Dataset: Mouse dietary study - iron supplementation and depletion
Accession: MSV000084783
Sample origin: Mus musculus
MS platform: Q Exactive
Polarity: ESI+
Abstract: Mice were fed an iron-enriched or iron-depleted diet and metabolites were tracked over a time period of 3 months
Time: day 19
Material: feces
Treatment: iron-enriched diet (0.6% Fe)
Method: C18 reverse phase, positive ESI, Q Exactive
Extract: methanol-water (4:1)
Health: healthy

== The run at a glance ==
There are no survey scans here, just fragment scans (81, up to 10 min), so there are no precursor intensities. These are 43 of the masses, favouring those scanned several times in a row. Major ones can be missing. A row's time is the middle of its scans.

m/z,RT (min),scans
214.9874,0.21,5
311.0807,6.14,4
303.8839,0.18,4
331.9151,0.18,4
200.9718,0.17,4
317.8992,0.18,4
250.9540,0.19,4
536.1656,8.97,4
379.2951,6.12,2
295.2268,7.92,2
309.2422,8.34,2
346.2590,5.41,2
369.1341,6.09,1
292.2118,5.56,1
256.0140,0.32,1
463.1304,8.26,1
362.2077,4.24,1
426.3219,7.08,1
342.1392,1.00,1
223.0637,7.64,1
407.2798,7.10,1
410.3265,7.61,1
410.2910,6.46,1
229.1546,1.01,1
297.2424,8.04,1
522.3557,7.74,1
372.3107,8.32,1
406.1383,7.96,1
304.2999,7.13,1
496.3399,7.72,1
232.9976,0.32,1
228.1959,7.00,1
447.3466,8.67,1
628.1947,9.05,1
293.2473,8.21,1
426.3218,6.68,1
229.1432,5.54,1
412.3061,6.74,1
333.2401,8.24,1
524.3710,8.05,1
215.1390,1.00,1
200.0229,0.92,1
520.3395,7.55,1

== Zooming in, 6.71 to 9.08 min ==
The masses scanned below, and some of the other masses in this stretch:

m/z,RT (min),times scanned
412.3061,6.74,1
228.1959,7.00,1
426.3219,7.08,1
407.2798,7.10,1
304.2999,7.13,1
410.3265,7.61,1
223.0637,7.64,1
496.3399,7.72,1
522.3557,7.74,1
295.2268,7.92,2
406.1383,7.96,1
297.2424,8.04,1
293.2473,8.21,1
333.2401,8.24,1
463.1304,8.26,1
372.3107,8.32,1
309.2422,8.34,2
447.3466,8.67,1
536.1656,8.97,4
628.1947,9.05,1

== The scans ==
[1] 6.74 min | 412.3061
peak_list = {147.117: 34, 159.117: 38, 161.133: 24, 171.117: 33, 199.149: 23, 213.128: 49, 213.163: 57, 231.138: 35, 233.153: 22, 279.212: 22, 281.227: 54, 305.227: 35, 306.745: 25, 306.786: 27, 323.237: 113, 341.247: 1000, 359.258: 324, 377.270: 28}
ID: Tentatively Norcholic acid, CC(CC(=O)O)C1CCC2C3C(O)CC4CC(O)CCC4(C)C3CC(O)C12C (C23H38O5, [M+NH4]+). Estimated probability 0.53. Class: Steroids and steroid derivatives.
Peak assignments: 213.128 C15H17O+; 213.163 C16H21+; 281.227 C21H29+; 323.237 C23H31O+; 341.247 C23H33O2+; 359.258 C23H35O3+ (loss of 2 H2O + NH3)
Chance of each structure for C23H38O5 [M+NH4]+: Norcholic acid, CC(CC(=O)O)C1CCC2C3C(O)CC4CC(O)CCC4(C)C3CC(O)C12C (53%); CC(CCC(=O)O)C1CCC2C1C(O)CC1C2C(O)CC2CC(O)CCC21C (8%); CC(CCC(=O)O)C1CCC2C3C(O)CC4CC(O)CCC4C3CC(O)C12C (5%); Noravicholic acid, CC(CC(=O)O)C1C(O)CC2C3C(O)CC4CC(O)CCC4(C)C3CCC21C (4%); CC(CCC(=O)O)C1C(O)CC2C1CCC1C2C(O)CC2CC(O)CCC21C (4%); not listed (26%)

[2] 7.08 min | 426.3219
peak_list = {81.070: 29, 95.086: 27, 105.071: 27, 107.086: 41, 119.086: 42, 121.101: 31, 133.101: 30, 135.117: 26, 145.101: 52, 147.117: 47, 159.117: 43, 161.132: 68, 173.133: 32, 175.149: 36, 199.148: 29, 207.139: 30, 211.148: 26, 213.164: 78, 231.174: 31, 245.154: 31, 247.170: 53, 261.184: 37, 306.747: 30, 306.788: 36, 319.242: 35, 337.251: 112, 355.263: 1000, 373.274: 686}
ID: [M+NH4]+ of C24H40O5, probably Muricholic acid, CC(CCC(=O)O)C1CCC2C3C(O)C(O)C4CC(O)CCC4(C)C3CCC12C. Estimated probability 0.71.
Peak assignments: 107.086 C8H11+; 119.086 C9H11+; 145.101 C11H13+; 147.117 C11H15+; 159.117 C12H15+; 161.132 C12H17+; 213.164 C16H21+; 355.263 C24H35O2+; 373.274 C24H37O3+ (loss of 2 H2O + NH3)
Chance of each structure for C24H40O5 [M+NH4]+: Muricholic acid, CC(CCC(=O)O)C1CCC2C3C(O)C(O)C4CC(O)CCC4(C)C3CCC12C (71%); CC(CCC(=O)O)C1CCC2C3C(O)CC4CC(O)CCC4(C)C3C(O)CC12C (5%); not listed (24%)

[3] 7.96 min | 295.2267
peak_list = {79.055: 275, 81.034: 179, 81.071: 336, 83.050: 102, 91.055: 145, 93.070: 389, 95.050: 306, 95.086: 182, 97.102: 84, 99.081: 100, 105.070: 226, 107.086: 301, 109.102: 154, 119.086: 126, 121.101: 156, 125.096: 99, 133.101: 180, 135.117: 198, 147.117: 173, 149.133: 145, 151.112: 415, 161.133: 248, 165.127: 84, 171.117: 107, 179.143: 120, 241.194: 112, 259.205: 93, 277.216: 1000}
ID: A weak lead: FA 18:3;O, C18H30O3, [M+H]+. Estimated probability 0.55.
Peak assignments: 79.055 C6H7+; 81.034 C5H5O+; 81.071 C6H9+; 83.050 C5H7O+; 91.055 C7H7+; 93.070 C7H9+; 95.050 C6H7O+; 95.086 C7H11+; 97.102 C7H13+ (loss of C11H18O3); 99.081 C6H11O+ (loss of C12H20O2); 105.070 C8H9+ (loss of C10H22O3); 107.086 C8H11+ (loss of C10H20O3); 109.102 C8H13+ (loss of C10H18O3); 119.086 C9H11+ (loss of C9H20O3); 121.101 C9H13+ (loss of C9H18O3); 125.096 C8H13O+ (loss of C10H18O2); 133.101 C10H13+ (loss of C8H18O3); 135.117 C10H15+ (loss of C8H16O3); 147.117 C11H15+ (loss of C7H16O3); 149.133 C11H17+ (loss of C7H14O3); 151.112 C10H15O+ (loss of C8H16O2); 161.133 C12H17+ (loss of C6H14O3); 179.143 C12H19O+ (loss of C6H12O2); 277.216 C18H29O2+ (loss of H2O)

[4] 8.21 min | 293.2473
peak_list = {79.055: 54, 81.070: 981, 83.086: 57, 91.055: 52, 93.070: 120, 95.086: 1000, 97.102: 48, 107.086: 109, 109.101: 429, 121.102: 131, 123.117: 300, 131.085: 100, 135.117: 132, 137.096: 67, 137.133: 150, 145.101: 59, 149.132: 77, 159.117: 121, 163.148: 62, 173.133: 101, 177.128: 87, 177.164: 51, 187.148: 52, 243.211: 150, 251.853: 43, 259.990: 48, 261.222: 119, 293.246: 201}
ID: A weak lead: FA 18:3 methyl ester, C19H32O2, [M+H]+. Estimated probability 0.53.
Peak assignments: 79.055 C6H7+; 81.070 C6H9+; 83.086 C6H11+; 91.055 C7H7+; 93.070 C7H9+; 95.086 C7H11+ (loss of C12H22O2); 97.102 C7H13+ (loss of C12H20O2); 107.086 C8H11+ (loss of C11H22O2); 109.101 C8H13+ (loss of C11H20O2); 121.102 C9H13+ (loss of C10H20O2); 123.117 C9H15+ (loss of C10H18O2); 131.085 C10H11+; 135.117 C10H15+ (loss of C9H18O2); 137.096 C9H13O+ (loss of C10H20O); 137.133 C10H17+ (loss of C9H16O2); 145.101 C11H13+; 149.132 C11H17+ (loss of C8H16O2); 159.117 C12H15+; 163.148 C12H19+ (loss of C7H14O2); 177.128 C12H17O+ (loss of C7H16O); 177.164 C13H21+ (loss of C6H12O2); 243.211 C18H27+; 261.222 C18H29O+ (loss of CH4O); 293.246 precursor

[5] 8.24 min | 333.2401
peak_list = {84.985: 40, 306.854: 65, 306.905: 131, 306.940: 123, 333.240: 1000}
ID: Best ion formula, uncertain: C19H34NaO3+. This ion alone may not settle the call.

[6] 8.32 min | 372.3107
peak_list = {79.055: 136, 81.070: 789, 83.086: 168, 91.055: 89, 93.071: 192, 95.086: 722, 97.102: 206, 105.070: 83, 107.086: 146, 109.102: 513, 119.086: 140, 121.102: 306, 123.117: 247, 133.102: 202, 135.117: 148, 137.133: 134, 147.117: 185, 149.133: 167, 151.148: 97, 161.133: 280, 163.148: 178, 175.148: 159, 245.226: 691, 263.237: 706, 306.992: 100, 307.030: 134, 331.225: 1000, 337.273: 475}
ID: Ion formula C21H42NO4+; adduct and structure open. Estimated probability 1.00.
Peak assignments: 79.055 C6H7+; 81.070 C6H9+; 83.086 C6H11+; 91.055 C7H7+; 93.071 C7H9+; 95.086 C7H11+; 97.102 C7H13+; 105.070 C8H9+; 107.086 C8H11+; 109.102 C8H13+; 119.086 C9H11+; 121.102 C9H13+; 123.117 C9H15+; 133.102 C10H13+; 135.117 C10H15+; 137.133 C10H17+; 147.117 C11H15+; 149.133 C11H17+; 151.148 C11H19+; 161.133 C12H17+; 163.148 C12H19+; 175.148 C13H19+; 245.226 C18H29+; 263.237 C18H31O+; 337.273 C21H37O3+ (loss of H2O + NH3)

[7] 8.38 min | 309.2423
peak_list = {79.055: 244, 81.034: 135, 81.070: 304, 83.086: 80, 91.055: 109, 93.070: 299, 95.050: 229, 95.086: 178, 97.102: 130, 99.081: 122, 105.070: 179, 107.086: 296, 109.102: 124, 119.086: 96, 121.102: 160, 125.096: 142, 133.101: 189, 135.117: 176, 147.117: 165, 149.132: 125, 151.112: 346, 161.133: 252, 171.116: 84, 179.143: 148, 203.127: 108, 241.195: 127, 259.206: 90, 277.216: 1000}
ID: Likely the lipid FA 18:3;O methyl ester (C19H32O3, [M+H]+). Estimated probability 0.75.
Peak assignments: 79.055 C6H7+; 81.034 C5H5O+; 81.070 C6H9+; 83.086 C6H11+; 91.055 C7H7+; 93.070 C7H9+; 95.050 C6H7O+; 95.086 C7H11+; 97.102 C7H13+; 99.081 C6H11O+; 105.070 C8H9+; 107.086 C8H11+; 109.102 C8H13+; 119.086 C9H11+ (loss of C10H22O3); 121.102 C9H13+ (loss of C10H20O3); 125.096 C8H13O+ (loss of C11H20O2); 133.101 C10H13+ (loss of C9H20O3); 135.117 C10H15+ (loss of C9H18O3); 147.117 C11H15+ (loss of C8H18O3); 149.132 C11H17+ (loss of C8H16O3); 151.112 C10H15O+ (loss of C9H18O2); 161.133 C12H17+ (loss of C7H16O3); 179.143 C12H19O+ (loss of C7H14O2); 241.195 C18H25+; 259.206 C18H27O+; 277.216 C18H29O2+ (loss of CH4O)

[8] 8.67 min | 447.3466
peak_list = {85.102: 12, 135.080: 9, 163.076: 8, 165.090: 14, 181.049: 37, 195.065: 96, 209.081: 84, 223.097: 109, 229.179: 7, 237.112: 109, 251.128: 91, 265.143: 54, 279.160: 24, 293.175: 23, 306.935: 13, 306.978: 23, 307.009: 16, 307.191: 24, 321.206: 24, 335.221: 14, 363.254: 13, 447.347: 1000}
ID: Best ion formula, uncertain: C28H47O4+. This scan alone may not settle the call. Estimated probability 0.87.
Peak assignments: 85.102 C6H13+; 135.080 C9H11O+; 163.076 C10H11O2+; 181.049 C9H9O4+; 195.065 C10H11O4+; 209.081 C11H13O4+; 223.097 C12H15O4+; 237.112 C13H17O4+; 251.128 C14H19O4+ (loss of C14H28); 279.160 C16H23O4+ (loss of C12H24); 293.175 C17H25O4+ (loss of C11H22); 307.191 C18H27O4+ (loss of C10H20); 321.206 C19H29O4+ (loss of C9H18); 335.221 C20H31O4+ (loss of C8H16); 363.254 C22H35O4+ (loss of C6H12); 447.347 precursor

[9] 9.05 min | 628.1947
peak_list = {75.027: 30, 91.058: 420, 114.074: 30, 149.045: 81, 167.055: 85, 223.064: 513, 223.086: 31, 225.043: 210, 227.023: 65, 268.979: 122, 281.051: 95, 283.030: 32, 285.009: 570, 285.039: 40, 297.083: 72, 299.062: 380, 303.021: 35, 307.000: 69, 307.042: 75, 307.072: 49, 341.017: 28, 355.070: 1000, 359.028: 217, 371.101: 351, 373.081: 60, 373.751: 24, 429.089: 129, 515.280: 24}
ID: Reads as siloxane background ion. Estimated probability 0.95.

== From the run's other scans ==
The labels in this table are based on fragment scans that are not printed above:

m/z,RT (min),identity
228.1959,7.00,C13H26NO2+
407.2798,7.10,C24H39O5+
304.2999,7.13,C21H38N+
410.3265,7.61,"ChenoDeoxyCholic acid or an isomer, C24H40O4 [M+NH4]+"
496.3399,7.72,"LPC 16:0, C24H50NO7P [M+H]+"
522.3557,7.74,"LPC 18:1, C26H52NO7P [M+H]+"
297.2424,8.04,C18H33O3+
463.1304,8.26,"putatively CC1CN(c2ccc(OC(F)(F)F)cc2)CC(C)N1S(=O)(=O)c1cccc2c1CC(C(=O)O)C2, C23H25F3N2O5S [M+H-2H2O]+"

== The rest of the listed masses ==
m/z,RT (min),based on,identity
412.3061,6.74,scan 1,"tentatively Norcholic acid, C23H38O5 [M+NH4]+"
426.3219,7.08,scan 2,"likely Muricholic acid, C24H40O5 [M+NH4]+"
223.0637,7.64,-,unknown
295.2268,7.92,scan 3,"tentatively FA 18:3;O, C18H30O3 [M+H]+"
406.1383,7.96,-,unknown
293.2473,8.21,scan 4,"tentatively FA 18:3 methyl ester, C19H32O2 [M+H]+"
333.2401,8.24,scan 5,tentatively C19H34NaO3+
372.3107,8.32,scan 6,C21H42NO4+
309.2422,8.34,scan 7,"likely FA 18:3;O methyl ester, C19H32O3 [M+H]+"
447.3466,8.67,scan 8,tentatively C28H47O4+
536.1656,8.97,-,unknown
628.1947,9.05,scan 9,probably a siloxane background ion